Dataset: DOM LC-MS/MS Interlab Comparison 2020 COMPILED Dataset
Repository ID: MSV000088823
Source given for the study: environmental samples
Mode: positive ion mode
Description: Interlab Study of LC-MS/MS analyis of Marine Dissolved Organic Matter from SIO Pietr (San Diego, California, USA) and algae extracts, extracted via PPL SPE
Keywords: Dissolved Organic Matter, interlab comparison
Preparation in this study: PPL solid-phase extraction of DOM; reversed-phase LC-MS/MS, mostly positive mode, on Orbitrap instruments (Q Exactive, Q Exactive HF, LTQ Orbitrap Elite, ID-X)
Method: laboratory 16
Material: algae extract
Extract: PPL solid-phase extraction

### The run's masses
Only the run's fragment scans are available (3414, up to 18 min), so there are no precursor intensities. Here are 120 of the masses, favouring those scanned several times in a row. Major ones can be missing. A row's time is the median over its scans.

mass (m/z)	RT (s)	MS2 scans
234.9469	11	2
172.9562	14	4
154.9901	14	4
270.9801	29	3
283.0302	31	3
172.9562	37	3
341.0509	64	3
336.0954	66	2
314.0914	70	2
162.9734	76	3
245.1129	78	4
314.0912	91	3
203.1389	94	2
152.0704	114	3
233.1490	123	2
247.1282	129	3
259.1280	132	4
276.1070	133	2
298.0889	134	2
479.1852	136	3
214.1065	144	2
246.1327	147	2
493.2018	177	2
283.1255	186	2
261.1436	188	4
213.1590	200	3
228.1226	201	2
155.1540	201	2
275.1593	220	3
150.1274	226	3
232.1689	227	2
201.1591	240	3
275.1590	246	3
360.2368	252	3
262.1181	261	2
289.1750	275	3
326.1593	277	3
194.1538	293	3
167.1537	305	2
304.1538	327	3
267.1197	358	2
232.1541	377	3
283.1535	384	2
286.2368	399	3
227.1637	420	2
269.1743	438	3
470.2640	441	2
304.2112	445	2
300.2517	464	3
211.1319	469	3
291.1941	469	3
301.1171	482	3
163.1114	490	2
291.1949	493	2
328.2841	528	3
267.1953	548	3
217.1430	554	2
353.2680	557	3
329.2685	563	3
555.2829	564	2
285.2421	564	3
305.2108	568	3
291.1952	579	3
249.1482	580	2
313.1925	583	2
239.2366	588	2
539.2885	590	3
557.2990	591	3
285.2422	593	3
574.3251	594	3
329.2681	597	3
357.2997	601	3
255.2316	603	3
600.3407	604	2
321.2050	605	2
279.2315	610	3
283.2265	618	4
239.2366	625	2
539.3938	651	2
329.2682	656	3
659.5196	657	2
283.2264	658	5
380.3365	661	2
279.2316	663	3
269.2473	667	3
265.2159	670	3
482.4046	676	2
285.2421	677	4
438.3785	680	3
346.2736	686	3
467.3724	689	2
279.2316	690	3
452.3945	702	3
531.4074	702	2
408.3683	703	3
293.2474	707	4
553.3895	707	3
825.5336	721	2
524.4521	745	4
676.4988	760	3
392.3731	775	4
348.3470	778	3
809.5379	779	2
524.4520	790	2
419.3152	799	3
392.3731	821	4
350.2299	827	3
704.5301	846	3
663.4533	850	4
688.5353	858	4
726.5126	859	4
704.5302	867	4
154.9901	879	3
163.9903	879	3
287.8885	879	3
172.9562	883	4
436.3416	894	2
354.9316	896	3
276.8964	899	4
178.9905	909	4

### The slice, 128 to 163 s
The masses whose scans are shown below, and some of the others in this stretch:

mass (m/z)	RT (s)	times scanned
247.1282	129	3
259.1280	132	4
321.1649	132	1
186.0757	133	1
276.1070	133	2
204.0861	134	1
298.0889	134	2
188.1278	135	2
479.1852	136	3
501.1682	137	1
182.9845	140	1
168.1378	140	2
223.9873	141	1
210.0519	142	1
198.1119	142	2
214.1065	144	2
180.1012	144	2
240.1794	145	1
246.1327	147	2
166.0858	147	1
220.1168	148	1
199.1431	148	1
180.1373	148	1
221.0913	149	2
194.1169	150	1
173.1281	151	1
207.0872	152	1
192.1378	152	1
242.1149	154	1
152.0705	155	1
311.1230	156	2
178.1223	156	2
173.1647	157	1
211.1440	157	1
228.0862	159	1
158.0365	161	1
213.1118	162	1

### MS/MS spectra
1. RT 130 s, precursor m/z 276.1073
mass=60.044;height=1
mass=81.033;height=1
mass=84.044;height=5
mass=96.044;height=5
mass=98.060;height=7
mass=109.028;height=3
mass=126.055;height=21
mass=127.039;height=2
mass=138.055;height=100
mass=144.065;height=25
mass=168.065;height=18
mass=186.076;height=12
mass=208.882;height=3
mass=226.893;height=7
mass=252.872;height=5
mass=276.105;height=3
Composition C11H18NO7+; not identified further. (p = 1.00). Class: Organooxygen compounds.
Peak assignments:
- m/z 84.044 C4H6NO+
- m/z 96.044 C5H6NO+
- m/z 98.060 C5H8NO+
- m/z 126.055 C6H8NO2+
- m/z 138.055 C7H8NO2+
- m/z 144.065 C6H10NO3+
- m/z 168.065 C8H10NO3+
- m/z 186.076 C8H12NO4+ (loss of C3H6O3)
- m/z 276.105 C11H18NO7+ (precursor)

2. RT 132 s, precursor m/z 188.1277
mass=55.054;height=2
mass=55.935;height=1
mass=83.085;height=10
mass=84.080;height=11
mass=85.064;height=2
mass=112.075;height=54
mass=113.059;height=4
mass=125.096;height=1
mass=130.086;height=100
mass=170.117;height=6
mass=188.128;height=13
Level 3: related to the [M+H]+ ion of 1-Acetylpiperidine-4-carboxylic acid, CC(=O)N1CCC(C(=O)O)CC1, with +CH4 (+16.0313 Da). Formula C9H17NO3, [M+H]+. The scaffold is a hypothesis.
Peak assignments:
- m/z 55.054 C4H7+
- m/z 83.085 C6H11+
- m/z 84.080 C5H10N+
- m/z 85.064 C5H9O+
- m/z 112.075 C6H10NO+ (loss of C3H8O2)
- m/z 130.086 C6H12NO2+ (loss of C3H6O)
- m/z 170.117 C9H16NO2+ (loss of H2O)
- m/z 188.128 C9H18NO3+ (precursor)

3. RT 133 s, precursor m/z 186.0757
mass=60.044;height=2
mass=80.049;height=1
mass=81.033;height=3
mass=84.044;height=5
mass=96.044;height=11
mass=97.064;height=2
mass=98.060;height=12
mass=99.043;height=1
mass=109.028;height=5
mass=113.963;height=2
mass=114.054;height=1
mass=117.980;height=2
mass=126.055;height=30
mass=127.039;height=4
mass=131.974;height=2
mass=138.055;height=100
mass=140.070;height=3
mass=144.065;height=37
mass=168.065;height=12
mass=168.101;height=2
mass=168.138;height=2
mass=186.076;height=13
Composition C8H12NO4+; not identified further. (p = 1.00). Class: Organooxygen compounds.
Peak assignments:
- m/z 84.044 C4H6NO+
- m/z 96.044 C5H6NO+ (loss of C3H6O3)
- m/z 98.060 C5H8NO+ (loss of C3H4O3)
- m/z 109.028 C6H5O2+ (loss of C2H7NO2)
- m/z 126.055 C6H8NO2+ (loss of C2H4O2)
- m/z 138.055 C7H8NO2+ (loss of CH4O2)
- m/z 144.065 C6H10NO3+ (loss of C2H2O)
- m/z 168.065 C8H10NO3+ (loss of H2O)
- m/z 186.076 C8H12NO4+ (precursor)

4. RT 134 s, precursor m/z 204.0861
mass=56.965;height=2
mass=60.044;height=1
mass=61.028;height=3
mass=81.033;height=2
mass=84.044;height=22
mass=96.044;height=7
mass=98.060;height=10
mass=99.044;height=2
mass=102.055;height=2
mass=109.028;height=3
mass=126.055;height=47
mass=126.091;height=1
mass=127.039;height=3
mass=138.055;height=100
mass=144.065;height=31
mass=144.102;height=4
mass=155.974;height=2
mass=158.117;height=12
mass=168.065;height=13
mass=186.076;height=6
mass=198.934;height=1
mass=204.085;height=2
Composition C8H14NO5+; not identified further. (p = 1.00). Class: Organooxygen compounds.
Peak assignments:
- m/z 84.044 C4H6NO+
- m/z 96.044 C5H6NO+
- m/z 98.060 C5H8NO+
- m/z 126.055 C6H8NO2+ (loss of C2H6O3)
- m/z 138.055 C7H8NO2+
- m/z 144.065 C6H10NO3+ (loss of C2H4O2)
- m/z 168.065 C8H10NO3+ (loss of 2 H2O)
- m/z 186.076 C8H12NO4+ (loss of H2O)
- m/z 204.085 C8H14NO5+ (precursor)

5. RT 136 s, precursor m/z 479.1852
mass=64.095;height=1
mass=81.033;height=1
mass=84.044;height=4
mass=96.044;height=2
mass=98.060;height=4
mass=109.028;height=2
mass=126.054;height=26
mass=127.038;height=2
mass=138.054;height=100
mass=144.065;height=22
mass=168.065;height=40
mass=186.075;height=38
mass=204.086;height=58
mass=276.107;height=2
[M+H-H2O]+ of C19H32N2O13; probably (NAG)(NAM)-None, CC(=O)NC1C(OC2C(CO)OC(O)C(NC(C)=O)C2OC(C)C(=O)O)OC(CO)C(O)C1O or a near isomer. (p = 0.82). Class: Organooxygen compounds.
Ranked candidates:
- (NAG)(NAM)-None, CC(=O)NC1C(OC2C(CO)OC(O)C(NC(C)=O)C2OC(C)C(=O)O)OC(CO)C(O)C1O as [M+H-H2O]+ (0.48)
- (NAG)(anNAM)-None, CC(=O)NC1C(OC2C3COC(O3)C(NC(C)=O)C2OC(C)C(=O)O)OC(CO)C(O)C1O as [M+H]+ (0.07)
- beta-MurNAc-(1->4)-GlcpNAc, CC(=O)NC1C(O)OC(CO)C(OC2OC(CO)C(O)C(OC(C)C(=O)O)C2NC(C)=O)C1O as [M+H-H2O]+ (0.07)
- CC(=O)NC1C(OC(=O)C(C)OC2C(O)C(CO)OC(O)C2NC(C)=O)OC(CO)C(O)C1O as [M+H-H2O]+ (0.03)
- something else (0.35)
Peak assignments:
- m/z 98.060 C5H8NO+
- m/z 126.054 C6H8NO2+
- m/z 138.054 C7H8NO2+
- m/z 144.065 C6H10NO3+
- m/z 168.065 C8H10NO3+
- m/z 186.075 C8H12NO4+
- m/z 204.086 C8H14NO5+

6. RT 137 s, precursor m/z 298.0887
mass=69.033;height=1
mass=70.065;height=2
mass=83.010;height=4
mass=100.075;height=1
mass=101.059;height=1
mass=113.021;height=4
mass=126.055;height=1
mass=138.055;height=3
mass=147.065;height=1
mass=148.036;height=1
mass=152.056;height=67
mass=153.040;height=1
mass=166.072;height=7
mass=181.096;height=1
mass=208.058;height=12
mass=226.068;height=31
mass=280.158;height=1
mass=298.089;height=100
Ion formula probably C11H17NNaO7+. A better scan would help confirm this.

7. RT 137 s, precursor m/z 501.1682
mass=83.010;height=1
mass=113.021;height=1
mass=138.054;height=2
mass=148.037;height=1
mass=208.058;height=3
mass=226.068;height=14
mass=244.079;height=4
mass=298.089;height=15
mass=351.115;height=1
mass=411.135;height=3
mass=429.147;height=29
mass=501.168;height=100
[M+Na]+ of C19H30N2O12, probably (NAG)(anNAM)-None, CC(=O)NC1C(OC2C3COC(O3)C(NC(C)=O)C2OC(C)C(=O)O)OC(CO)C(O)C1O. (p = 0.77).
Ranked candidates for C19H30N2O12 [M+Na]+:
- (NAG)(anNAM)-None, CC(=O)NC1C(OC2C3COC(O3)C(NC(C)=O)C2OC(C)C(=O)O)OC(CO)C(O)C1O (0.77)
- something else (0.23)
Peak assignments:
- m/z 138.054 C7H8NO2+
- m/z 208.058 C8H11NNaO4+
- m/z 226.068 C8H13NNaO5+
- m/z 244.079 C8H15NNaO6+
- m/z 298.089 C11H17NNaO7+
- m/z 351.115 C14H20N2NaO7+
- m/z 411.135 C16H24N2NaO9+ (loss of C3H6O3)
- m/z 429.147 C16H26N2NaO10+ (loss of C3H4O2)
- m/z 501.168 C19H30N2NaO12+ (precursor)

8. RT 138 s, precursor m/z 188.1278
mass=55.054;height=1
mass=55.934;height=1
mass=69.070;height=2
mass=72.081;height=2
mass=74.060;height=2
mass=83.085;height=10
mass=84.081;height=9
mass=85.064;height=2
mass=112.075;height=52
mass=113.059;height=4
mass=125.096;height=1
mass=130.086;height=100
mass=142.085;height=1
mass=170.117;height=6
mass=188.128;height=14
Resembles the [M+H]+ spectrum of 1-Acetylpiperidine-4-carboxylic acid (CC(=O)N1CCC(C(=O)O)CC1, m/z 172.0968); the precursor differs by +CH4. Likely C9H17NO3, observed as [M+H]+. Treat the relationship as a lead only.
Peak assignments:
- m/z 55.054 C4H7+
- m/z 69.070 C5H9+
- m/z 72.081 C4H10N+
- m/z 83.085 C6H11+
- m/z 84.081 C5H10N+
- m/z 85.064 C5H9O+
- m/z 112.075 C6H10NO+ (loss of C3H8O2)
- m/z 130.086 C6H12NO2+ (loss of C3H6O)
- m/z 170.117 C9H16NO2+ (loss of H2O)
- m/z 188.128 C9H18NO3+ (precursor)

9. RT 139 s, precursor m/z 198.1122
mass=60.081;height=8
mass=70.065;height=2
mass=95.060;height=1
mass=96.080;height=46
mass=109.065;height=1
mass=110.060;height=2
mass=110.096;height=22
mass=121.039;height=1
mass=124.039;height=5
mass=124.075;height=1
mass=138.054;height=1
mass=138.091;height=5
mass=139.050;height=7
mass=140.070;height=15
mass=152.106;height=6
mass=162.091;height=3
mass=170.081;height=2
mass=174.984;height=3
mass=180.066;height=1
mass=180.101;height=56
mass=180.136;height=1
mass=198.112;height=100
C10H16NO3+; most likely C10H15NO3 as [M+H]+. No structure assigned. (p = 0.74).
Peak assignments:
- m/z 60.081 C3H10N+
- m/z 96.080 C6H10N+
- m/z 110.096 C7H12N+ (loss of C3H4O3)
- m/z 124.039 C6H6NO2+ (loss of C4H10O)
- m/z 138.091 C8H12NO+ (loss of C2H4O2)
- m/z 140.070 C7H10NO2+ (loss of C3H6O)
- m/z 152.106 C9H14NO+ (loss of CH2O2)
- m/z 162.091 C10H12NO+ (loss of 2 H2O)
- m/z 180.101 C10H14NO2+ (loss of H2O)
- m/z 198.112 C10H16NO3+ (precursor)

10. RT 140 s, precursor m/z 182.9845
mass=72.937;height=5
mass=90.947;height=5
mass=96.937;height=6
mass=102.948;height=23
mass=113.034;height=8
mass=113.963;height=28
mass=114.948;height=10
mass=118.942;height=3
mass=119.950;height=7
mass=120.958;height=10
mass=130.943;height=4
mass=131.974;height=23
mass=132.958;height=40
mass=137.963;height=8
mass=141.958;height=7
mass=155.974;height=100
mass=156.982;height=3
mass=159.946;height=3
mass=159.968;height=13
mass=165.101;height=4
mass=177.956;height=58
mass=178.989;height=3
Reads as inorganic or metal-containing ion. (p = 0.80)

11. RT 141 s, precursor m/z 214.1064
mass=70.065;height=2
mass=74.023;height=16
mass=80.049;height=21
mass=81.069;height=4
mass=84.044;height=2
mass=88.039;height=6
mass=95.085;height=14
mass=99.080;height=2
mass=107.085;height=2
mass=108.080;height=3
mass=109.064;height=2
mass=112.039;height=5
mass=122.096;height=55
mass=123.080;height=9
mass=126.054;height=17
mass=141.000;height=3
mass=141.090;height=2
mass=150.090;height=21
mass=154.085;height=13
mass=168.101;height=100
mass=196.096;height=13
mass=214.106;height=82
Putatively kainic acid (C10H15NO4, [M+H]+): C=C(C)C1CNC(C(=O)O)C1CC(=O)O. Class: Organic acids and derivatives > Carboxylic acids and derivatives.
Peak assignments:
- m/z 74.023 C2H4NO2+
- m/z 80.049 C5H6N+
- m/z 81.069 C6H9+
- m/z 84.044 C4H6NO+
- m/z 88.039 C3H6NO2+
- m/z 95.085 C7H11+
- m/z 99.080 C6H11O+
- m/z 107.085 C8H11+
- m/z 108.080 C7H10N+
- m/z 109.064 C7H9O+
- m/z 112.039 C5H6NO2+
- m/z 122.096 C8H12N+ (loss of C2H4O4)
- m/z 123.080 C8H11O+ (loss of C2H5NO3)
- m/z 126.054 C6H8NO2+ (loss of C4H8O2)
- m/z 141.090 C8H13O2+ (loss of C2H3NO2)
- m/z 150.090 C9H12NO+ (loss of CH2O2 + H2O)
- m/z 154.085 C8H12NO2+ (piece *C1C(C(=C)C)CNC1C(=O)O)
- m/z 168.101 C9H14NO2+ (loss of CH2O2)
- m/z 196.096 C10H14NO3+ (loss of H2O)
- m/z 214.106 C10H16NO4+ (precursor)

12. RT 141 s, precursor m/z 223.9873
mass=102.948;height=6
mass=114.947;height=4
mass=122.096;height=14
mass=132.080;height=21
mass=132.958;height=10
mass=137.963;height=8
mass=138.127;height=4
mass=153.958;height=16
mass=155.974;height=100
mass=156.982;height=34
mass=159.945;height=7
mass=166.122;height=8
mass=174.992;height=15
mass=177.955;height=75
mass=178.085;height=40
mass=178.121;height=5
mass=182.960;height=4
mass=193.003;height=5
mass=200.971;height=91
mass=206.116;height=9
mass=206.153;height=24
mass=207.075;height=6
Reads as inorganic or metal-containing ion. (p = 0.80)

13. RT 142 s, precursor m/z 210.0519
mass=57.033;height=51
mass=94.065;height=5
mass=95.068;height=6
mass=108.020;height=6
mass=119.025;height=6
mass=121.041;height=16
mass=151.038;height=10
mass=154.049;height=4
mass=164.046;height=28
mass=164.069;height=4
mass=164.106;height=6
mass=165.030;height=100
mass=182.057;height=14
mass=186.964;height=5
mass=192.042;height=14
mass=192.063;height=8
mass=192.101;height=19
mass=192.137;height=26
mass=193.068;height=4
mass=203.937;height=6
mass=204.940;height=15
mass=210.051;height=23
Likely calcium adduct ion: CaC4H14N2O5+. (p = 0.51)

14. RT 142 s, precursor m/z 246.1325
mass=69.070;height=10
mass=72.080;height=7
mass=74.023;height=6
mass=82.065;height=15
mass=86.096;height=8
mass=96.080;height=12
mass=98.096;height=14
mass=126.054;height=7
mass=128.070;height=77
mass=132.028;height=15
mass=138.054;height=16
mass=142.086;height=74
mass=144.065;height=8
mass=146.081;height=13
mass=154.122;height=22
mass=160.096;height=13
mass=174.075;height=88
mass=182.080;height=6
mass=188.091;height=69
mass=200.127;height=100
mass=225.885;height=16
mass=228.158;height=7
C11H20NO5+; most likely C11H19NO5 as [M+H]+. No structure assigned. (p = 0.99). Class: Carboxylic acids and derivatives.
Peak assignments:
- m/z 69.070 C5H9+
- m/z 72.080 C4H10N+
- m/z 74.023 C2H4NO2+
- m/z 82.065 C5H8N+
- m/z 86.096 C5H12N+
- m/z 96.080 C6H10N+
- m/z 98.096 C6H12N+
- m/z 126.054 C6H8NO2+
- m/z 128.070 C6H10NO2+
- m/z 132.028 C4H6NO4+
- m/z 142.086 C7H12NO2+
- m/z 144.065 C6H10NO3+
- m/z 146.081 C6H12NO3+
- m/z 154.122 C9H16NO+ (loss of C2H4O4)
- m/z 160.096 C7H14NO3+ (loss of C4H6O2)
- m/z 174.075 C7H12NO4+ (loss of C4H8O)
- m/z 182.080 C9H12NO3+
- m/z 188.091 C8H14NO4+ (loss of C3H6O)
- m/z 200.127 C10H18NO3+ (loss of CH2O2)

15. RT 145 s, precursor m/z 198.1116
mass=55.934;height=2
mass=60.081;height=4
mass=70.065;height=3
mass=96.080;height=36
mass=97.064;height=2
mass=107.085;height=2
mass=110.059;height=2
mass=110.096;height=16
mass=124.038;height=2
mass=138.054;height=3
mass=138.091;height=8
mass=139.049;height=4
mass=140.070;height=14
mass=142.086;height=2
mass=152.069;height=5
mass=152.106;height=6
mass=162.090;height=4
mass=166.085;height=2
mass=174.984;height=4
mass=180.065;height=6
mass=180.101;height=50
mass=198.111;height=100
C10H16NO3+; most likely C10H15NO3 as [M+H]+. No structure assigned. (p = 0.74).
Peak assignments:
- m/z 60.081 C3H10N+
- m/z 70.065 C4H8N+
- m/z 96.080 C6H10N+
- m/z 110.059 C6H8NO+ (loss of C4H8O2)
- m/z 110.096 C7H12N+ (loss of C3H4O3)
- m/z 124.038 C6H6NO2+ (loss of C4H10O)
- m/z 138.054 C7H8NO2+ (loss of C3H8O)
- m/z 138.091 C8H12NO+ (loss of C2H4O2)
- m/z 140.070 C7H10NO2+ (loss of C3H6O)
- m/z 142.086 C7H12NO2+ (loss of C3H4O)
- m/z 152.069 C8H10NO2+ (loss of C2H6O)
- m/z 152.106 C9H14NO+ (loss of CH2O2)
- m/z 180.101 C10H14NO2+ (loss of H2O)
- m/z 198.111 C10H16NO3+ (precursor)

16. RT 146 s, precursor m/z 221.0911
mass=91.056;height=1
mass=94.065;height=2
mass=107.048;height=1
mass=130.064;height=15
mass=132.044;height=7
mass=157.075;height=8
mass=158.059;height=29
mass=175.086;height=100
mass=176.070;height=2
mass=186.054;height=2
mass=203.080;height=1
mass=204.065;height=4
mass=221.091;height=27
C11H13N2O3+; most likely C11H12N2O3 as [M+H]+. No structure assigned. (p = 0.97). Class: Indoles and derivatives.
Ranked candidates for C11H12N2O3 [M+H]+:
- Oxindolylalanine, NC(CC1C(=O)Nc2ccccc21)C(=O)O (0.38)
- O=C(O)C1CC2c3ccccc3NOC2N1 (0.04)
- 2-(3-amino-2-oxo-3,4-dihydro-1H-quinolin-4-yl)acetic acid, NC1C(=O)Nc2ccccc2C1CC(=O)O (0.04)
- O=C(O)C1CC2(O)c3ccccc3NC2N1 (0.03)
- something else (0.51)
Peak assignments:
- m/z 130.064 C9H8N+ (loss of C2H5NO3)
- m/z 132.044 C8H6NO+ (loss of C3H7NO2)
- m/z 157.075 C10H9N2+ (loss of CH2O2 + H2O)
- m/z 158.059 C10H8NO+ (loss of CH5NO2)
- m/z 175.086 C10H11N2O+ (loss of CH2O2)
- m/z 204.065 C11H10NO3+ (loss of NH3)
- m/z 221.091 C11H13N2O3+ (precursor)

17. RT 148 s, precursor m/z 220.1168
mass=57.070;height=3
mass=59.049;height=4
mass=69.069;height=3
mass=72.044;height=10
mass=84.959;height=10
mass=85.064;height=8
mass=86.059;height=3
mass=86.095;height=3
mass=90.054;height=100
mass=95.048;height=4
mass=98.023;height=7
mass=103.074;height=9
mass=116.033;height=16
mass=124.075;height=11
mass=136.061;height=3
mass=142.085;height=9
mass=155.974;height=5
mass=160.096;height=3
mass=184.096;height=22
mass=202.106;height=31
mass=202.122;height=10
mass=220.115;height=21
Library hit: pantothenic acid; C9H17NO5; [M+H]+; CC(C)(CO)C(O)C(=O)NCCC(=O)O. Belongs to Organooxygen compounds.
Peak assignments:
- m/z 57.070 C4H9+
- m/z 59.049 C3H7O+
- m/z 69.069 C5H9+
- m/z 72.044 C3H6NO+
- m/z 85.064 C5H9O+
- m/z 86.095 C5H12N+
- m/z 90.054 C3H8NO2+
- m/z 95.048 C6H7O+
- m/z 98.023 C4H4NO2+
- m/z 103.074 C5H11O2+ (piece *C(O)C(C)(C)CO)
- m/z 116.033 C4H6NO3+ (piece *C(=O)NCCC(=O)O)
- m/z 124.075 C7H10NO+
- m/z 142.085 C7H12NO2+ (loss of C2H6O3)
- m/z 160.096 C7H14NO3+ (piece *CNC(=O)C(O)C(C)(C)CO)
- m/z 184.096 C9H14NO3+ (loss of 2 H2O)
- m/z 220.115 C9H18NO5+ (precursor)

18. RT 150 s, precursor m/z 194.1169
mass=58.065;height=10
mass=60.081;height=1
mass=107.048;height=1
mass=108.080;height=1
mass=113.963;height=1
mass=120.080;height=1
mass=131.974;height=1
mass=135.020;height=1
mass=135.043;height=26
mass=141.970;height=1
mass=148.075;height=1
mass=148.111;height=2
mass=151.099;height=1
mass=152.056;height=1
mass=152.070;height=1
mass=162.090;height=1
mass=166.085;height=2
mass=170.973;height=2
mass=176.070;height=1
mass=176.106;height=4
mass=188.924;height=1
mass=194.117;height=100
C11H16NO2+; most likely C11H16NO2 as [M]+. No structure assigned. (p = 0.83).
Ranked candidates for C11H16NO2 [M]+:
- (4-carboxyphenyl)methyl-trimethylazanium, C[N+](C)(C)Cc1ccc(C(=O)O)cc1 (0.50)
- (3-carboxyphenyl)methyl-trimethylazanium, C[N+](C)(C)Cc1cccc(C(=O)O)c1 (0.06)
- something else (0.44)
Peak assignments:
- m/z 58.065 C3H8N+
- m/z 107.048 C7H7O+ (loss of C4H9NO)
- m/z 135.043 C8H7O2+ (loss of C3H9N)
- m/z 148.075 C9H10NO+ (loss of C2H6O)
- m/z 148.111 C10H14N+ (loss of CH2O2)
- m/z 162.090 C10H12NO+ (loss of CH4O)
- m/z 166.085 C9H12NO2+ (loss of C2H4)
- m/z 176.106 C11H14NO+ (loss of H2O)
- m/z 194.117 C11H16NO2+ (precursor)

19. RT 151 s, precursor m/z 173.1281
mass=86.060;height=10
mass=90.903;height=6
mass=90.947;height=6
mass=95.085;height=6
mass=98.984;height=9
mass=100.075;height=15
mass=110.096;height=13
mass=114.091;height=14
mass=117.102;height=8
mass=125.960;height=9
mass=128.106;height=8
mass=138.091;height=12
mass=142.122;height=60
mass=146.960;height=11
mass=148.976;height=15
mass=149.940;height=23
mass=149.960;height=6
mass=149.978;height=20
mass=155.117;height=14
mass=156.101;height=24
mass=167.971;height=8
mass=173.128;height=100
Composition C8H17N2O2+; not identified further.

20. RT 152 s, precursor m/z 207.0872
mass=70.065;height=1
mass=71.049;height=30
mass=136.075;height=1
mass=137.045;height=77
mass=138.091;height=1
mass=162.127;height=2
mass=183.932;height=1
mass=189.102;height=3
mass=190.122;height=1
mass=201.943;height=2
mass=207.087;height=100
Composition C9H11N4O2+; not identified further. (p = 1.00). Class: Imidazopyrimidines.
Peak assignments:
- m/z 71.049 C4H7O+
- m/z 137.045 C5H5N4O+ (loss of C4H6O)
- m/z 207.087 C9H11N4O2+ (precursor)

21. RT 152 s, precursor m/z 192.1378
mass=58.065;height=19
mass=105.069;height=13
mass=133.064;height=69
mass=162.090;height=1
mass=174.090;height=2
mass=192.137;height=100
Composition C12H18NO+; not identified further. (p = 0.91).
Peak assignments:
- m/z 58.065 C3H8N+
- m/z 105.069 C8H9+ (loss of C4H9NO)
- m/z 133.064 C9H9O+ (loss of C3H9N)
- m/z 192.137 C12H18NO+ (precursor)

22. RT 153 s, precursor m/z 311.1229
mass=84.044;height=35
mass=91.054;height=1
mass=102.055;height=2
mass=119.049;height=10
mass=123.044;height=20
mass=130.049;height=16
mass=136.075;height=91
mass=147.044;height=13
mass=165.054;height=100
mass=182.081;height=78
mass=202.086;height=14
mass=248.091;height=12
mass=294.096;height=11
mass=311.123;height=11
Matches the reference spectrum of Glutamyltyrosine. Formula C14H18N2O6, ion [M+H]+, structure NC(CCC(O)=NC(Cc1ccc(O)cc1)C(=O)O)C(=O)O. (Organic acids and derivatives / Carboxylic acids and derivatives).
Peak assignments:
- m/z 84.044 C4H6NO+
- m/z 102.055 C4H8NO2+ (piece *CCC(N)C(=O)O)
- m/z 119.049 C8H7O+
- m/z 123.044 C7H7O2+
- m/z 130.049 C5H8NO3+
- m/z 136.075 C8H10NO+ tyrosine immonium
- m/z 147.044 C9H7O2+
- m/z 165.054 C9H9O3+ (piece *C(Cc1ccc(O)cc1)C(=O)O)
- m/z 182.081 C9H12NO3+
- m/z 202.086 C12H12NO2+
- m/z 248.091 C13H14NO4+ (loss of CH5NO2)
- m/z 294.096 C14H16NO6+ (loss of NH3)
- m/z 311.123 C14H19N2O6+ (precursor)

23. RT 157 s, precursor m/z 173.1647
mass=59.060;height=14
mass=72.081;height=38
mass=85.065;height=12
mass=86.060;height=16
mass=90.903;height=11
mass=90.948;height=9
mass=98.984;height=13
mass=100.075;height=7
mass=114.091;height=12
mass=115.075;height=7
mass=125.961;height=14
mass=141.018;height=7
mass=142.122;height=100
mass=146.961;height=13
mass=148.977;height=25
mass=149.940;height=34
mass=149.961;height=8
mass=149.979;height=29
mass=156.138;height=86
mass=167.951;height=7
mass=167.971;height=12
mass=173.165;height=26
C9H21N2O+; most likely C9H20N2O as [M+H]+. No structure assigned. (p = 0.86).
Peak assignments:
- m/z 59.060 C2H7N2+
- m/z 72.081 C4H10N+
- m/z 85.065 C5H9O+ (loss of C4H12N2)
- m/z 86.060 C4H8NO+ (loss of C5H13N)
- m/z 100.075 C5H10NO+ (loss of C4H11N)
- m/z 114.091 C6H12NO+ (loss of C3H9N)
- m/z 142.122 C8H16NO+ (loss of CH5N)
- m/z 156.138 C9H18NO+ (loss of NH3)
- m/z 173.165 C9H21N2O+ (precursor)

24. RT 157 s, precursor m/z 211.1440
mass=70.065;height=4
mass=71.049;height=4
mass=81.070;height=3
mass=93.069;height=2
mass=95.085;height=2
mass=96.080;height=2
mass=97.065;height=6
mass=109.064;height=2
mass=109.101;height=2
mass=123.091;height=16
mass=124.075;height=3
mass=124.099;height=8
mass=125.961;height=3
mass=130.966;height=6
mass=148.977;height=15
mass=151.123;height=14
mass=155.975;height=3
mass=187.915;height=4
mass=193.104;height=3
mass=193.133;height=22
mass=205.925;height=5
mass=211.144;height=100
Composition C11H19N2O2+; not identified further. (p = 0.97).
Peak assignments:
- m/z 70.065 C4H8N+
- m/z 71.049 C4H7O+
- m/z 81.070 C6H9+
- m/z 93.069 C7H9+
- m/z 95.085 C7H11+
- m/z 96.080 C6H10N+
- m/z 97.065 C6H9O+
- m/z 109.064 C7H9O+
- m/z 109.101 C8H13+
- m/z 123.091 C7H11N2+ (loss of C4H8O2)
- m/z 124.075 C7H10NO+ (loss of C4H9NO)
- m/z 151.123 C9H15N2+ (loss of C2H4O2)
- m/z 193.133 C11H17N2O+ (loss of H2O)
- m/z 211.144 C11H19N2O2+ (precursor)

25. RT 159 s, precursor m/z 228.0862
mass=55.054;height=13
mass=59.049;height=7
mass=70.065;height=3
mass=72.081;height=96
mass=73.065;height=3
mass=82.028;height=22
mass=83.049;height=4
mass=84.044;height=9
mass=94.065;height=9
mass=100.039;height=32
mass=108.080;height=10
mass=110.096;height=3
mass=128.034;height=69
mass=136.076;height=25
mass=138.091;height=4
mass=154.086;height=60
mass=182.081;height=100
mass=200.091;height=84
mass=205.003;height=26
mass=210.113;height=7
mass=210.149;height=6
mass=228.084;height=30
Composition C10H14NO5+; not identified further. (p = 1.00). Class: Carboxylic acids and derivatives.
Peak assignments:
- m/z 55.054 C4H7+
- m/z 59.049 C3H7O+
- m/z 72.081 C4H10N+
- m/z 82.028 C4H4NO+
- m/z 84.044 C4H6NO+
- m/z 94.065 C6H8N+
- m/z 100.039 C4H6NO2+
- m/z 108.080 C7H10N+
- m/z 128.034 C5H6NO3+
- m/z 136.076 C8H10NO+ (loss of C2H4O4)
- m/z 138.091 C8H12NO+ (loss of C2H2O4)
- m/z 154.086 C8H12NO2+ (loss of C2H2O3)
- m/z 182.081 C9H12NO3+ (loss of CH2O2)
- m/z 200.091 C9H14NO4+ (loss of CO)
- m/z 228.084 C10H14NO5+ (precursor)

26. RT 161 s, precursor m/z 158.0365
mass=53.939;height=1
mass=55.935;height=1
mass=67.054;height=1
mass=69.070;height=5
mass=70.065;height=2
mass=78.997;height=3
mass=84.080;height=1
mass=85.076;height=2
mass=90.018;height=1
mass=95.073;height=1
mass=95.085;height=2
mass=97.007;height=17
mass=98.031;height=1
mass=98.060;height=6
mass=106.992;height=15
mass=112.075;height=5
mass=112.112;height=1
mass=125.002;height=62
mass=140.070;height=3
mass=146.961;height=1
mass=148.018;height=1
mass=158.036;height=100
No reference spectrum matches. No formula scored well. By mass alone: 98.060 C5H8NO+, 69.070 C5H9+.

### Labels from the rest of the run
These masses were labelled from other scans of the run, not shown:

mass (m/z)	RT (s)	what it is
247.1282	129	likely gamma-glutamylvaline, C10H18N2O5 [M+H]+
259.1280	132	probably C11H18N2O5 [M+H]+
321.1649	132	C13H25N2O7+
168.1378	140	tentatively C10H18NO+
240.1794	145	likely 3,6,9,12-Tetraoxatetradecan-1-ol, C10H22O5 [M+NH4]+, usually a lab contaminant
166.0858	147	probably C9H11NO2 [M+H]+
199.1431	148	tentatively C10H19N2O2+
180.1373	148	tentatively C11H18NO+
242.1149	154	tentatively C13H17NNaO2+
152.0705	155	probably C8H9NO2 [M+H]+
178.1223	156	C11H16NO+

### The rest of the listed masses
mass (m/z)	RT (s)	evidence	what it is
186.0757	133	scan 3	C8H12NO4+
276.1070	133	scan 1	C11H18NO7+
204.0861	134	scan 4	C8H14NO5+
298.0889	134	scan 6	tentatively C11H17NNaO7+
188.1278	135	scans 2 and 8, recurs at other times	probably C9H17NO3 [M+H]+ (perhaps background, or a peak's tail)
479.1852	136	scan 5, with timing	likely (NAG)(NAM)-None or an isomer, C19H32N2O13 [M+H-H2O]+, though it may just be [M+H]+ of the molecule that gives 501.1682 (likely (NAG)(anNAM)-None)
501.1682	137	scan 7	likely (NAG)(anNAM)-None, C19H30N2O12 [M+Na]+
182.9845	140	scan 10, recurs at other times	probably an inorganic or metal-containing ion (perhaps background, or a peak's tail)
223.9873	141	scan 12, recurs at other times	probably an inorganic or metal-containing ion (perhaps background, or a peak's tail)
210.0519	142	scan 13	probably a calcium adduct ion
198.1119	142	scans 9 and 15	probably C10H15NO3 [M+H]+
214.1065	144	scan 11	putatively kainic acid, C10H15NO4 [M+H]+
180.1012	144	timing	probably [M+H-H2O]+ of the molecule that gives 198.1119 (C10H15NO3)
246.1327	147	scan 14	probably C11H19NO5 [M+H]+
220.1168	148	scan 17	putatively pantothenic acid, C9H17NO5 [M+H]+
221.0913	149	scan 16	probably C11H12N2O3 [M+H]+
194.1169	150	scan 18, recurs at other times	probably C11H16NO2 [M]+ (perhaps background, or a peak's tail)
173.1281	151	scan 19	probably C8H17N2O2+
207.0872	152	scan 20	C9H11N4O2+
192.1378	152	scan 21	C12H18NO+
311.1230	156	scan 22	putatively Glutamyltyrosine, C14H18N2O6 [M+H]+
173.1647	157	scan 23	probably C9H20N2O [M+H]+
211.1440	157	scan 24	C11H19N2O2+
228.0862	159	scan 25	C10H14NO5+
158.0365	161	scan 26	unlabelled
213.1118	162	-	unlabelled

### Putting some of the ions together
- At 142 s, 2 masses probably come from one molecule, C10H15NO3: 198.1119 [M+H]+ and 180.1012 [M+H-H2O]+.